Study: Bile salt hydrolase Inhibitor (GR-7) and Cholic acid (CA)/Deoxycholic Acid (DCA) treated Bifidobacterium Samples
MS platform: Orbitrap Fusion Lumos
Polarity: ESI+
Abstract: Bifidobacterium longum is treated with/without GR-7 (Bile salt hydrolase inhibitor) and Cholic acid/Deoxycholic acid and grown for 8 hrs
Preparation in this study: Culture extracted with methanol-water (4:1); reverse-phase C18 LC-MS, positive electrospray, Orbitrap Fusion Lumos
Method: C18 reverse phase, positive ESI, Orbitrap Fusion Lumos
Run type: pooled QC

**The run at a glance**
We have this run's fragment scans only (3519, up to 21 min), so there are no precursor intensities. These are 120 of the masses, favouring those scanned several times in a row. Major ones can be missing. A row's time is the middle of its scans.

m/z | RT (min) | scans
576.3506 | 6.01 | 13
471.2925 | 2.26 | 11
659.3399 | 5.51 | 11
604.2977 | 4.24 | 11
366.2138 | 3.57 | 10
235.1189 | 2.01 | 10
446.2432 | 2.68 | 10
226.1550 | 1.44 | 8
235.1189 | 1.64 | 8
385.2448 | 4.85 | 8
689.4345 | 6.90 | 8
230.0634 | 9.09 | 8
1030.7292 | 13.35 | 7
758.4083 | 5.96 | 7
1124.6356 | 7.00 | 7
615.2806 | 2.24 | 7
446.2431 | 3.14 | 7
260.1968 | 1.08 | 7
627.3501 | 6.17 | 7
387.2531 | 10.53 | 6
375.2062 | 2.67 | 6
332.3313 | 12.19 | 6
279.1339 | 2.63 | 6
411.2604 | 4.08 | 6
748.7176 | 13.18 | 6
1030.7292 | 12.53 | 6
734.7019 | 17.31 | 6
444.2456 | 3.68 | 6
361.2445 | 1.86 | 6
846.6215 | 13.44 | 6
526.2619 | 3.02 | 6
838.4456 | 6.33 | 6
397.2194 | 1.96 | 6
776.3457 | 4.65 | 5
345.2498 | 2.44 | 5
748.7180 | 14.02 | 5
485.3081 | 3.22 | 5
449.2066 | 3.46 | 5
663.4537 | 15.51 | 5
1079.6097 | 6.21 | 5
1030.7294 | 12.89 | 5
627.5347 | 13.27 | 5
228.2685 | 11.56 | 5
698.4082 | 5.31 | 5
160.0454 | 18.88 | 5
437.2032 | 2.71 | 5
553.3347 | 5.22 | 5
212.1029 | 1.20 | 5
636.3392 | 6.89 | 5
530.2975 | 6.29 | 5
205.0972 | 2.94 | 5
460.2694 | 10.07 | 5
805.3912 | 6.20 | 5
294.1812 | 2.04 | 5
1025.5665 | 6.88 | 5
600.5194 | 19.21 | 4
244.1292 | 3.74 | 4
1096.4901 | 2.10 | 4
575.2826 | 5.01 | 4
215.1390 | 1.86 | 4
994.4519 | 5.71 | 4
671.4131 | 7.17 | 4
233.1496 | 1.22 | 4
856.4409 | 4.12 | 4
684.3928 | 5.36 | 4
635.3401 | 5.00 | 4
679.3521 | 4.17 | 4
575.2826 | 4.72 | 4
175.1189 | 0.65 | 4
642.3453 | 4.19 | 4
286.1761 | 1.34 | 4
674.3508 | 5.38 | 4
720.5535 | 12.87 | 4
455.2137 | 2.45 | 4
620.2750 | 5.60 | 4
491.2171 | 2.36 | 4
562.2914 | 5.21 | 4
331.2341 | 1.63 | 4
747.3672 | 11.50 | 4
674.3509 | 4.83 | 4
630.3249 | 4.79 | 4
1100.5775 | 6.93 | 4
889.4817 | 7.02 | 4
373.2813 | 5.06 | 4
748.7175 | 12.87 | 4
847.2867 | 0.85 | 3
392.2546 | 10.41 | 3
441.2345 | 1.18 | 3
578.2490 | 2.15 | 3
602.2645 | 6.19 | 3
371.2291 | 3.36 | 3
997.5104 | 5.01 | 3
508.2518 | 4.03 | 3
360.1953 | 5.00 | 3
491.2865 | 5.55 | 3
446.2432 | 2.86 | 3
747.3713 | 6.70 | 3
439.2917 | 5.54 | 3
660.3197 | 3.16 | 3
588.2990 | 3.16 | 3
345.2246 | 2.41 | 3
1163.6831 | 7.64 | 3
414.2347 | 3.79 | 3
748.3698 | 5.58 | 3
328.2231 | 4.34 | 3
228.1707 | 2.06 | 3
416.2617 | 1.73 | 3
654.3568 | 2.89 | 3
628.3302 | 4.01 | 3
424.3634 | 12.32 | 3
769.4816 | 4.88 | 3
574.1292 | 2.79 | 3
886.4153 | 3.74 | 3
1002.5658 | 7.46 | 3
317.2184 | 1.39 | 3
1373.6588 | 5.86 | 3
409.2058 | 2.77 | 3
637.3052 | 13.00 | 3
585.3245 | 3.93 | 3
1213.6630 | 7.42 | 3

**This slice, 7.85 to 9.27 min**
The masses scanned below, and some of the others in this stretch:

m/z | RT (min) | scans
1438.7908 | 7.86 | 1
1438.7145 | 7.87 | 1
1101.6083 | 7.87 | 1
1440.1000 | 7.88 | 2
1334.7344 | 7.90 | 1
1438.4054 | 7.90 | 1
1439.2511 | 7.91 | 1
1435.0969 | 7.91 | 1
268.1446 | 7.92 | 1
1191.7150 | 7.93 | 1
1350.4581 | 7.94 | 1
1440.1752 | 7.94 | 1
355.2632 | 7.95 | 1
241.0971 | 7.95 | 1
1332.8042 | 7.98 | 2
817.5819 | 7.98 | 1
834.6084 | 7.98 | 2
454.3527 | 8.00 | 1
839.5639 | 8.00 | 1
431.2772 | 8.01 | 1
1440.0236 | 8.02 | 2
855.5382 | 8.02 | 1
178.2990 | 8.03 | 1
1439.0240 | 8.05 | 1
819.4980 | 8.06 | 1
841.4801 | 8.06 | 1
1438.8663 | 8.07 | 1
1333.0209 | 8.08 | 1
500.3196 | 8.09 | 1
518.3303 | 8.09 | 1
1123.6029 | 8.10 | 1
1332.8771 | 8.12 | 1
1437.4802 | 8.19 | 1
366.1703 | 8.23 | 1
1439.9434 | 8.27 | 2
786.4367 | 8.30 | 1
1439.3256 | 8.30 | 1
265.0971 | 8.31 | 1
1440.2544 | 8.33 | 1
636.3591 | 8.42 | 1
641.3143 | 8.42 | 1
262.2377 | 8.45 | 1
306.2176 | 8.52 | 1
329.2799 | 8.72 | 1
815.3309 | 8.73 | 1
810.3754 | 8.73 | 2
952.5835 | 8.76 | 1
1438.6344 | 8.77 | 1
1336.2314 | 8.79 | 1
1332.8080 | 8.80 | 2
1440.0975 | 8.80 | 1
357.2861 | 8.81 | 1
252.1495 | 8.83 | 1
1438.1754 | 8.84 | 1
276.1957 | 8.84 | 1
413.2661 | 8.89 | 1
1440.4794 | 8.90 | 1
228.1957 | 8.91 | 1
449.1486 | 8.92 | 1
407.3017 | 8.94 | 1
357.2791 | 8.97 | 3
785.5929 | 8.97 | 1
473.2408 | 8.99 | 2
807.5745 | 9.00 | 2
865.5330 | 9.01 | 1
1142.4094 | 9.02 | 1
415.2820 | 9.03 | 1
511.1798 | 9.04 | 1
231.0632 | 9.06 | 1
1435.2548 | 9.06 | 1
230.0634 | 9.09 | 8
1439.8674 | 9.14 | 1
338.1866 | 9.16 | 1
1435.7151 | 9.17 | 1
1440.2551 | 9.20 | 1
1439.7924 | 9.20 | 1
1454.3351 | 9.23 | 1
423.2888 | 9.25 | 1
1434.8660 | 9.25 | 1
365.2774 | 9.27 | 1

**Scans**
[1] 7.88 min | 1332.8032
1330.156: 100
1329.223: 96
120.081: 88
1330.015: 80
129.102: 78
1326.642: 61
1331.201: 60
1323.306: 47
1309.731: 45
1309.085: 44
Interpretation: Low-mass fragments fit 129.102 C6H13N2O+, 120.081 C8H10N+. No confident formula. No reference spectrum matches.

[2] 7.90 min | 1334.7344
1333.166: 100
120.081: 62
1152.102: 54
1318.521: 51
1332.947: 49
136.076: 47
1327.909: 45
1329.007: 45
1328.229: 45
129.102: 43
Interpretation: Low-mass fragments fit 136.076 C8H10NO+, 129.102 C6H13N2O+, 120.081 C8H10N+. No confident formula. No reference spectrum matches.

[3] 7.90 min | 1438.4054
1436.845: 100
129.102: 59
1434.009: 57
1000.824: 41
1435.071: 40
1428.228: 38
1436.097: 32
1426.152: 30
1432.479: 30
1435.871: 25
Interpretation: Low-mass fragments fit 129.102 C6H13N2O+. No confident formula. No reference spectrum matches.

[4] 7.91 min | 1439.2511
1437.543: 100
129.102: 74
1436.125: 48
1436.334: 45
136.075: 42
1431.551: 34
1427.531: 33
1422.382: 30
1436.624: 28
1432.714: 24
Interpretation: Low-mass fragments fit 136.075 C8H10NO+, 129.102 C6H13N2O+. No confident formula. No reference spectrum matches.

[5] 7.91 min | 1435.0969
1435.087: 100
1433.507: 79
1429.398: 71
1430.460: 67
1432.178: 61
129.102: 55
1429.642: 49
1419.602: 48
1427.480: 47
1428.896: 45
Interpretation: Low-mass fragments fit 129.102 C6H13N2O+. No confident formula. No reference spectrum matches.

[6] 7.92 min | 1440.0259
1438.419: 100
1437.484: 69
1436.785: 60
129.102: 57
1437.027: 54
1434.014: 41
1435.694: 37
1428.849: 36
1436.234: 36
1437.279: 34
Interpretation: Low-mass fragments fit 129.102 C6H13N2O+. No confident formula. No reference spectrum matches.

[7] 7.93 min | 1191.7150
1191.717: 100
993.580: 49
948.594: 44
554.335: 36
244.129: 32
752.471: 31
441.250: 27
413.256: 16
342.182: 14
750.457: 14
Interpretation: C60H95N12O13+; most likely C60H94N12O13 as [M+H]+. No structure assigned. (p = 0.75).
Peak assignments: 1191.717 C60H95N12O13+ (precursor); 993.580 C54H81N4O13+ (C6H14N8 lost); 342.182 C19H24N3O3+

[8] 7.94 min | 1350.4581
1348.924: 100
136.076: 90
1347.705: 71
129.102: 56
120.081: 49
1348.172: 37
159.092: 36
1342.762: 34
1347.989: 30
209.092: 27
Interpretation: Low-mass fragments fit 159.092 C10H11N2+, 136.076 C8H10NO+, 129.102 C6H13N2O+, 120.081 C8H10N+. No confident formula. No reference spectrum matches.

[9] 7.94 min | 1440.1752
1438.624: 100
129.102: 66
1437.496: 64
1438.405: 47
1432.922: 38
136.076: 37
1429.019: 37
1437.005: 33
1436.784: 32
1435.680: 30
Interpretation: Low-mass fragments fit 136.076 C8H10NO+, 129.102 C6H13N2O+. No confident formula. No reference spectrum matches.

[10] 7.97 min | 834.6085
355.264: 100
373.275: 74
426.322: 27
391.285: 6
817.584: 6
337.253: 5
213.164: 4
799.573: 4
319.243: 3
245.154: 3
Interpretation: Ion formula C48H84NO10+; adduct and structure open.

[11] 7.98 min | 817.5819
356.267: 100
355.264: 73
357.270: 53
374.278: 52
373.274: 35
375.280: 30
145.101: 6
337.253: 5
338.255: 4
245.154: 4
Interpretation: Ion formula C48H81O10+; adduct and structure open. Some main peaks are unassigned, so the spectrum may be mixed.

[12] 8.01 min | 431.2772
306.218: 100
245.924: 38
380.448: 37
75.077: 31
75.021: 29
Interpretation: Ion formula probably C24H40NaO5+. Another ion of the same compound would help confirm this.

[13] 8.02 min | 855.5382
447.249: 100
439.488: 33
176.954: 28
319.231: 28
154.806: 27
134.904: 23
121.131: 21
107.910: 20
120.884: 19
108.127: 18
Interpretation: Ion formula C48H80KO10+; adduct and structure open. Another ion of the same compound would help confirm this. Some main peaks are unassigned, so the spectrum may be mixed.

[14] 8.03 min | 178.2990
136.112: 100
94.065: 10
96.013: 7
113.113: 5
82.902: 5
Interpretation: No confident formula. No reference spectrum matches.

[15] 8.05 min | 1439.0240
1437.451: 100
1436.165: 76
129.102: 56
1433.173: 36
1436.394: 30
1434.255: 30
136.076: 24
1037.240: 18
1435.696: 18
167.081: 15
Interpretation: Low-mass fragments fit 167.081 C8H11N2O2+, 136.076 C8H10NO+, 129.102 C6H13N2O+. No confident formula. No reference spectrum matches.

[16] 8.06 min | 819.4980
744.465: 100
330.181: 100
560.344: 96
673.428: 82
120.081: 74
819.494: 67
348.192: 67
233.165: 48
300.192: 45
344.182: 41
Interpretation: Tentatively CC(C)CC(N)C(=O)NC(Cc1ccccc1)C(=O)NC(CO)C(=O)NC(CC(C)C)C(=O)NC(C(=O)NC(CC(C)C)C(=O)NC(C)C(=O)NCC(=O)O)C(C)C or a related isomer (C40H66N8O10, [M+H]+). (p = 0.52).
Candidates for C40H66N8O10 [M+H]+, with the chance of each: 32% CC(C)CC(N)C(=O)NC(Cc1ccccc1)C(=O)NC(CO)C(=O)NC(CC(C)C)C(=O)NC(C(=O)NC(CC(C)C)C(=O)NC(C)C(=O)NCC(=O)O)C(C)C; 68% other
Peak assignments: 819.494 C40H67N8O10+ (precursor); 744.465 C38H62N7O8+ (C2H5NO2 lost); 673.428 C35H57N6O7+ (C5H10N2O3 lost); 560.344 C29H46N5O6+; 348.192 C18H26N3O4+; 330.181 C18H24N3O3+; 300.192 C14H26N3O4+; 233.165 C14H21N2O+; 120.081 C8H10N+

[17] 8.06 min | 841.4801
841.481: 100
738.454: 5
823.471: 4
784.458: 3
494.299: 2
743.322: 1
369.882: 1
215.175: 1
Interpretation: Appears at about the same time as scan 16, and the two masses fit one molecule, C40H66N8O10, as [M+H]+ there and [M+Na]+ here. Tentatively CC(C)CC(N)C(=O)NC(Cc1ccccc1)C(=O)NC(CO)C(=O)NC(CC(C)C)C(=O)NC(C(=O)NC(CC(C)C)C(=O)NC(C)C(=O)NCC(=O)O)C(C)C or a related isomer (C40H66N8O10, [M+Na]+). Another ion of the same compound would help confirm this. (p = 0.51).
Peak assignments: 841.481 C40H66N8NaO10+ (precursor); 738.454 C39H60N7O7+; 494.299 C27H41N3NaO4+; 215.175 C11H23N2O2+

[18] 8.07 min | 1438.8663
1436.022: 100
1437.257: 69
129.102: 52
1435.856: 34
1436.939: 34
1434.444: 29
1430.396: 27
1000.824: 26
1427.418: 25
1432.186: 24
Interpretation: Low-mass fragments fit 129.102 C6H13N2O+. No confident formula. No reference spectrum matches.

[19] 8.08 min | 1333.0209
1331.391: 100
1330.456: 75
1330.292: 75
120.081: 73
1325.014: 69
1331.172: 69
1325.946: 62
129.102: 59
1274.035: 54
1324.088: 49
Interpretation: Low-mass fragments fit 129.102 C6H13N2O+, 120.081 C8H10N+. No confident formula. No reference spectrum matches.

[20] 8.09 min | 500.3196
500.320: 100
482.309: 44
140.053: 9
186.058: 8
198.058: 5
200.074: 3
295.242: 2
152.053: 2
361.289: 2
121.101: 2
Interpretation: Ion formula probably C30H46NO3S+. Another ion of the same compound would help confirm this. (p = 0.79).
Peak assignments: 500.320 C30H46NO3S+ (precursor); 482.309 C30H44NO2S+ (H2O lost); 361.289 C27H37+ (C3H9NO3S lost); 295.242 C22H31+; 200.074 C9H14NO2S+; 198.058 C9H12NO2S+; 186.058 C8H12NO2S+; 152.053 C8H10NS+; 140.053 C7H10NS+

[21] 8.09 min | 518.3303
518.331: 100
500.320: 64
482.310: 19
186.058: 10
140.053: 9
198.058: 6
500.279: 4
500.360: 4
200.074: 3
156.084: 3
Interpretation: C30H48NO4S+; most likely C30H47NO4S as [M+H]+. No structure assigned. (p = 0.74).
Peak assignments: 518.331 C30H48NO4S+ (precursor); 500.320 C30H46NO3S+ (H2O lost); 482.310 C30H44NO2S+ (2 H2O lost); 200.074 C9H14NO2S+; 198.058 C9H12NO2S+; 186.058 C8H12NO2S+; 156.084 C8H14NS+; 140.053 C7H10NS+

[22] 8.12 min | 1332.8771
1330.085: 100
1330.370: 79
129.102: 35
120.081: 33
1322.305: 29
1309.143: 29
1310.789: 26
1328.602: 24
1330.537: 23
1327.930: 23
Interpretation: Low-mass fragments fit 129.102 C6H13N2O+, 120.081 C8H10N+. No confident formula. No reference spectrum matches.

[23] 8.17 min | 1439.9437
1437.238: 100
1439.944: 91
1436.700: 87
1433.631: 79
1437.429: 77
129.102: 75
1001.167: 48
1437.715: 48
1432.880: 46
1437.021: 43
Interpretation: Low-mass fragments fit 129.102 C6H13N2O+. No confident formula. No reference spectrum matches.

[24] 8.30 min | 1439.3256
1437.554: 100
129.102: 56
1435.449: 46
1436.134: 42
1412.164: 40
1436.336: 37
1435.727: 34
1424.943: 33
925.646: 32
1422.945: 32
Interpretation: Low-mass fragments fit 129.102 C6H13N2O+. No confident formula. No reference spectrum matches.

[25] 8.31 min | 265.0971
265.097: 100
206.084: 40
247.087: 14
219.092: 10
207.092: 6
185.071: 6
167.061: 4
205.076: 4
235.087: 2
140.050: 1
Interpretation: [M+H]+ of C16H12N2O2, probably Perlolyrine, OCc1ccc(-c2nccc3c2[nH]c2ccccc23)o1. (p = 0.74).
Candidates for C16H12N2O2 [M+H]+, with the chance of each: 74% Perlolyrine, OCc1ccc(-c2nccc3c2[nH]c2ccccc23)o1; 26% other
Peak assignments: 265.097 C16H13N2O2+ (precursor); 247.087 C16H11N2O+ (H2O lost); 235.087 C15H11N2O+ (CH2O lost); 219.092 C15H11N2+ (CH2O2 lost); 207.092 C14H11N2+ (C2H2O2 lost); 206.084 C14H10N2+•; 205.076 C14H9N2+ (C2H4O2 lost); 185.071 C11H9N2O+ (C5H4O lost); 167.061 C11H7N2+ from *c1nccc2c1[nH]c1ccccc12

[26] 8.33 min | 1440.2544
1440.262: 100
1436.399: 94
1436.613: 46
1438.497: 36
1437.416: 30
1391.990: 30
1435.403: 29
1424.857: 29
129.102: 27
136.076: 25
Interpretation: Low-mass fragments fit 136.076 C8H10NO+, 129.102 C6H13N2O+. No confident formula. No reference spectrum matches.

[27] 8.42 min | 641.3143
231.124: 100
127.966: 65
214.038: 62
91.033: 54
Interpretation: Ion formula C30H50NaO13+; adduct and structure open. Another ion of the same compound would help confirm this.

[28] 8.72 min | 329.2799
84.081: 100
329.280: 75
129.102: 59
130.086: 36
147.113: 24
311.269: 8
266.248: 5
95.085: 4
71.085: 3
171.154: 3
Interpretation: Tentatively Lauroyl Lysine, CCCCCCCCCCCC(=O)NCCCCC(N)C(=O)O or a related isomer (C18H36N2O3, [M+H]+). (p = 0.63).
Peak assignments: 329.280 C18H37N2O3+ (precursor); 311.269 C18H35N2O2+ (H2O lost); 266.248 C17H32NO+ (CH5NO2 lost); 147.113 C6H15N2O2+ (C12H22O lost); 130.086 C6H12NO2+ (C12H25NO lost); 129.102 C6H13N2O+; 84.081 C5H10N+

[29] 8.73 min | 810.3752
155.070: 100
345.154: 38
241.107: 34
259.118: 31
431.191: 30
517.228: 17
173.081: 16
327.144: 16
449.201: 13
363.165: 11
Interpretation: [M+NH4]+ of C36H56O19, probably CC(O)CC(=O)OC(C)CC(=O)OC(C)CC(=O)OC(C)CC(=O)OC(C)CC(=O)OC(C)CC(=O)OC(C)CC(=O)OC(C)CC(=O)OC(C)CC(=O)O. (p = 0.74).
Candidates for C36H56O19 [M+NH4]+, with the chance of each: 74% CC(O)CC(=O)OC(C)CC(=O)OC(C)CC(=O)OC(C)CC(=O)OC(C)CC(=O)OC(C)CC(=O)OC(C)CC(=O)OC(C)CC(=O)OC(C)CC(=O)O; 26% other
Peak assignments: 517.228 C24H37O12+; 449.201 C20H33O11+; 431.191 C20H31O10+; 363.165 C16H27O9+; 345.154 C16H25O8+; 327.144 C16H23O7+; 259.118 C12H19O6+; 241.107 C12H17O5+; 173.081 C8H13O4+; 155.070 C8H11O3+

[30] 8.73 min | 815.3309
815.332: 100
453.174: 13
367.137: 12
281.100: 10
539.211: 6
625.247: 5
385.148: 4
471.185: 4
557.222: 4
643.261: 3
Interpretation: Appears at about the same time as scan 29, and the two masses fit one molecule, C36H56O19, as [M+NH4]+ there and [M+Na]+ here. [M+Na]+ of C36H56O19, probably CC(O)CC(=O)OC(C)CC(=O)OC(C)CC(=O)OC(C)CC(=O)OC(C)CC(=O)OC(C)CC(=O)OC(C)CC(=O)OC(C)CC(=O)OC(C)CC(=O)O. (p = 0.78).
Candidates for C36H56O19 [M+Na]+, with the chance of each: 78% CC(O)CC(=O)OC(C)CC(=O)OC(C)CC(=O)OC(C)CC(=O)OC(C)CC(=O)OC(C)CC(=O)OC(C)CC(=O)OC(C)CC(=O)OC(C)CC(=O)O; 22% other
Peak assignments: 815.332 C36H56NaO19+ (precursor); 643.261 C30H43O15+ (C6H13NaO4 lost); 557.222 C26H37O13+; 539.211 C26H35O12+; 471.185 C22H31O11+; 385.148 C16H26NaO9+; 367.137 C16H24NaO8+; 281.100 C12H18NaO6+

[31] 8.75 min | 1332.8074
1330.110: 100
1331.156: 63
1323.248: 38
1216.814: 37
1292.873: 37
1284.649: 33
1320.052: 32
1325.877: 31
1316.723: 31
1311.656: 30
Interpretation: No confident formula. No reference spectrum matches.

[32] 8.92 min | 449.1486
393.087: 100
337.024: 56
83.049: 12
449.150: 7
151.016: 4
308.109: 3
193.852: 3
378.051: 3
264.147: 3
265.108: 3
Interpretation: Mass differences fit C4H8 to 393.087. Low-mass fragments fit 83.049 C5H7O+. Tentative formulas, best first: C20H25N4O6S+, score 0.46. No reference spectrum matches.

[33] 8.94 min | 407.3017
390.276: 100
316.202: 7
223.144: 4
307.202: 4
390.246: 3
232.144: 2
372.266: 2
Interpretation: Ion formula probably C22H39N4O3+. (p = 0.76).
Peak assignments: 390.276 C22H36N3O3+ (NH3 lost)

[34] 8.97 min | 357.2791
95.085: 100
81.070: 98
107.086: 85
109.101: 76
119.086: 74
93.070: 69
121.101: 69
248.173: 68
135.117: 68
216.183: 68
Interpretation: Ion formula C24H37O2+; adduct and structure open. (p = 0.99). Likely class: Steroids and steroid derivatives. May be an in-source fragment.
Peak assignments: 135.117 C10H15+; 121.101 C9H13+; 119.086 C9H11+; 109.101 C8H13+; 107.086 C8H11+; 95.085 C7H11+; 93.070 C7H9+; 81.070 C6H9+

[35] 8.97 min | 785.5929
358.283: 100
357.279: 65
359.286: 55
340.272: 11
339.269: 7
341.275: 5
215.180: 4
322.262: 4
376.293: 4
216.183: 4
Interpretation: Ion formula C48H81O8+; adduct and structure open. Some main peaks are unassigned, so the spectrum may be mixed.

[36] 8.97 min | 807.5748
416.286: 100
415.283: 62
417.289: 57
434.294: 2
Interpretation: Ion formula probably C48H80NaO8+.

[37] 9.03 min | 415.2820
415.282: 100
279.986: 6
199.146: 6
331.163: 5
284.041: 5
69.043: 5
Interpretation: Ion formula probably C24H40NaO4+.

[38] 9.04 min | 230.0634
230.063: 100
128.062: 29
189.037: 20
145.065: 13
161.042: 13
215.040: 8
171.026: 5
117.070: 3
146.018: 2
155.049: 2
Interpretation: Ion formula C13H12NOS+; adduct and structure open. (p = 1.00).
Peak assignments: 230.063 C13H12NOS+ (precursor); 215.040 C12H9NOS+•; 189.037 C11H9OS+ (C2H3N lost); 171.026 C11H7S+ (C2H5NO lost); 161.042 C10H9S+ (C3H3NO lost); 155.049 C11H7O+ (C2H5NS lost); 145.065 C10H9O+ (C3H3NS lost); 128.062 C10H8+•; 117.070 C9H9+ (C4H3NOS lost)

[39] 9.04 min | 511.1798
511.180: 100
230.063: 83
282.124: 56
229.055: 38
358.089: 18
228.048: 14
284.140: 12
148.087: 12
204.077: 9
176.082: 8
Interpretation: Low-mass fragments fit 148.087 C8H10N3+. Tentative formulas, best first: C23H28N4NaO8+, score 0.12. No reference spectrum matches.

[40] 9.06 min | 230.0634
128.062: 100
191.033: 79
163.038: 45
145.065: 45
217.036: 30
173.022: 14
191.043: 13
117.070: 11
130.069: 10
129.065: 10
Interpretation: Ion formula C13H12NOS+; adduct and structure open. A better scan would help confirm this. Some main peaks are unassigned, so the spectrum may be mixed.

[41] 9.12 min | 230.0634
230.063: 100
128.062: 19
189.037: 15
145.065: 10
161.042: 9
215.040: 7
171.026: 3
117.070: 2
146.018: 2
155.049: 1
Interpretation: Ion formula C13H12NOS+; adduct and structure open. (p = 1.00).
Peak assignments: 230.063 C13H12NOS+ (precursor); 215.040 C12H9NOS+•; 189.037 C11H9OS+ (C2H3N lost); 171.026 C11H7S+ (C2H5NO lost); 161.042 C10H9S+ (C3H3NO lost); 155.049 C11H7O+ (C2H5NS lost); 145.065 C10H9O+ (C3H3NS lost); 128.062 C10H8+•; 117.070 C9H9+ (C4H3NOS lost)

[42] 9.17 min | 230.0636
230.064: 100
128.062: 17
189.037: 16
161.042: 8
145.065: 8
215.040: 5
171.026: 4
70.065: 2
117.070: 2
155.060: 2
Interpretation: Ion formula C13H12NOS+; adduct and structure open. (p = 1.00).
Peak assignments: 230.064 C13H12NOS+ (precursor); 215.040 C12H9NOS+•; 189.037 C11H9OS+ (C2H3N lost); 171.026 C11H7S+ (C2H5NO lost); 161.042 C10H9S+ (C3H3NO lost); 145.065 C10H9O+ (C3H3NS lost); 128.062 C10H8+•; 117.070 C9H9+ (C4H3NOS lost)

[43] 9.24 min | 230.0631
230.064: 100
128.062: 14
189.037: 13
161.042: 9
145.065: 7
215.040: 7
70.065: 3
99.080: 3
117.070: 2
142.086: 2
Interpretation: Ion formula C13H12NOS+; adduct and structure open. (p = 1.00).
Peak assignments: 230.064 C13H12NOS+ (precursor); 215.040 C12H9NOS+•; 189.037 C11H9OS+ (C2H3N lost); 161.042 C10H9S+ (C3H3NO lost); 145.065 C10H9O+ (C3H3NS lost); 128.062 C10H8+•; 117.070 C9H9+ (C4H3NOS lost)

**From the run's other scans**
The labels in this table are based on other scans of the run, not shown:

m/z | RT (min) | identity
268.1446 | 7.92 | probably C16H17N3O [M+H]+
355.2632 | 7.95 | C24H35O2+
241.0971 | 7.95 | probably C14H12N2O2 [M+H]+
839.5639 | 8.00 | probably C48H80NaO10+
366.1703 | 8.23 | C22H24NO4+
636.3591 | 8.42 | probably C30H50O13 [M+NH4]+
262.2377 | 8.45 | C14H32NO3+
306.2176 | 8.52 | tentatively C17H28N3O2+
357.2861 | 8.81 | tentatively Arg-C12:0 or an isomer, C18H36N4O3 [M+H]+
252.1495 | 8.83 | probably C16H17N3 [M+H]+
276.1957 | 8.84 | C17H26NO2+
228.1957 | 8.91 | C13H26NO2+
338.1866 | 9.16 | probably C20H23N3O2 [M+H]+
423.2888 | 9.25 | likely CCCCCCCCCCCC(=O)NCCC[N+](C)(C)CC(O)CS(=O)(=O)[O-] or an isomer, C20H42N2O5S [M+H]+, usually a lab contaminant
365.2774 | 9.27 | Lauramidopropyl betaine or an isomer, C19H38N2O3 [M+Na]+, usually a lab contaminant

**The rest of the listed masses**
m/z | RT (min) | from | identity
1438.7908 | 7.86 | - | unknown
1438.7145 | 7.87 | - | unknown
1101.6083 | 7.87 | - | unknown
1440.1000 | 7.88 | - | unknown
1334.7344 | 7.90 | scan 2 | unknown
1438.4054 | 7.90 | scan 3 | unknown
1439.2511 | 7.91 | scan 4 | unknown
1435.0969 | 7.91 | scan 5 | unknown
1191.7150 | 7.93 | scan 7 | probably C60H94N12O13 [M+H]+
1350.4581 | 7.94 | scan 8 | unknown
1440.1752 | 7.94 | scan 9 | unknown
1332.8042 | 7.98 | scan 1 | unknown
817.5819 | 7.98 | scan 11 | probably C48H81O10+ (the spectrum may be mixed)
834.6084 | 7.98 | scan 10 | probably C48H84NO10+
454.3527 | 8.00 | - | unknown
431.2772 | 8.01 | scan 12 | tentatively C24H40NaO5+
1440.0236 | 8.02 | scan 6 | unknown
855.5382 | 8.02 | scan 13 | probably C48H80KO10+ (the spectrum may be mixed)
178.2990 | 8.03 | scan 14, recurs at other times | unknown (perhaps background, or a peak's tail)
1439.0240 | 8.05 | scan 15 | unknown
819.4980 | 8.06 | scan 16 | tentatively CC(C)CC(N)C(=O)NC(Cc1ccccc1)C(=O)NC(CO)C(=O)NC(CC(C)C)C(=O)NC(C(=O)NC(CC(C)C)C(=O)NC(C)C(=O)NCC(=O)O)C(C)C or an isomer, C40H66N8O10 [M+H]+
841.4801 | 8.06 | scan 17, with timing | probably [M+Na]+ of the molecule that gives 819.4980 (C40H66N8O10)
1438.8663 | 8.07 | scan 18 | unknown
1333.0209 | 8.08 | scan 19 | unknown
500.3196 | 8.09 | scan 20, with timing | probably [M+H-H2O]+ of the molecule that gives 518.3303 (C30H47NO4S)
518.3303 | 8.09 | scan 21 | probably C30H47NO4S [M+H]+
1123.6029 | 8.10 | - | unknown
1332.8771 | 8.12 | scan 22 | unknown
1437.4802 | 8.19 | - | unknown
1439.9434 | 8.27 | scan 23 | unknown
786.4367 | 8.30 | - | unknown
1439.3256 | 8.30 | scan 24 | unknown
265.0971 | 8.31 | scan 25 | likely Perlolyrine, C16H12N2O2 [M+H]+
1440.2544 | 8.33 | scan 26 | unknown
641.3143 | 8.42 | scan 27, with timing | probably [M+Na]+ of the molecule that gives 636.3591 (C30H50O13)
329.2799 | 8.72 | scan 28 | tentatively Lauroyl Lysine or an isomer, C18H36N2O3 [M+H]+
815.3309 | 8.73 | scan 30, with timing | probably [M+Na]+ of the molecule that gives 810.3754 (C36H56O19), usually a lab contaminant
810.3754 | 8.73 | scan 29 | likely CC(O)CC(=O)OC(C)CC(=O)OC(C)CC(=O)OC(C)CC(=O)OC(C)CC(=O)OC(C)CC(=O)OC(C)CC(=O)OC(C)CC(=O)OC(C)CC(=O)O, C36H56O19 [M+NH4]+, usually a lab contaminant
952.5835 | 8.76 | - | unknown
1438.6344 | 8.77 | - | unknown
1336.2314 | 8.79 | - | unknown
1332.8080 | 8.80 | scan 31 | unknown
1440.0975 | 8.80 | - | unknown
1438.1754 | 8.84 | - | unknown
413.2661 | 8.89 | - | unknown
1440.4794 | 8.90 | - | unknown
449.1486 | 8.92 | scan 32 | unknown
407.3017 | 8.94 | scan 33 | tentatively C22H39N4O3+
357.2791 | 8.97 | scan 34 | C24H37O2+
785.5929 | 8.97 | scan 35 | probably C48H81O8+ (the spectrum may be mixed)
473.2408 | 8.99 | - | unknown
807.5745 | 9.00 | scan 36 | tentatively C48H80NaO8+
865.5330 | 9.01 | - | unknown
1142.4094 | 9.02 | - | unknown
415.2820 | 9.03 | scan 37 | tentatively C24H40NaO4+
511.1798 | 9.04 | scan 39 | unknown
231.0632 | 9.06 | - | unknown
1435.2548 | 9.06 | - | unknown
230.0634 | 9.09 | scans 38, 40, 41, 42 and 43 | C13H12NOS+
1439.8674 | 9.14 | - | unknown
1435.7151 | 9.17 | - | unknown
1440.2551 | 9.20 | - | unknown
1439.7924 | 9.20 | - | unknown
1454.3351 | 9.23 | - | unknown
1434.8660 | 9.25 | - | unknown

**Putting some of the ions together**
- At 8.06 min, 2 masses probably come from one molecule, tentatively CC(C)CC(N)C(=O)NC(Cc1ccccc1)C(=O)NC(CO)C(=O)NC(CC(C)C)C(=O)NC(C(=O)NC(CC(C)C)C(=O)NC(C)C(=O)NCC(=O)O)C(C)C or an isomer (C40H66N8O10): 819.4980 [M+H]+ and 841.4801 [M+Na]+.
- At 8.09 min, 2 masses probably come from one molecule, C30H47NO4S: 518.3303 [M+H]+ and 500.3196 [M+H-H2O]+.
- At 8.42 min, 2 masses probably come from one molecule, C30H50O13: 636.3591 [M+NH4]+ and 641.3143 [M+Na]+.
- At 8.73 min, 2 masses probably come from one molecule, likely CC(O)CC(=O)OC(C)CC(=O)OC(C)CC(=O)OC(C)CC(=O)OC(C)CC(=O)OC(C)CC(=O)OC(C)CC(=O)OC(C)CC(=O)OC(C)CC(=O)O (C36H56O19), usually a lab contaminant: 810.3754 [M+NH4]+ and 815.3309 [M+Na]+.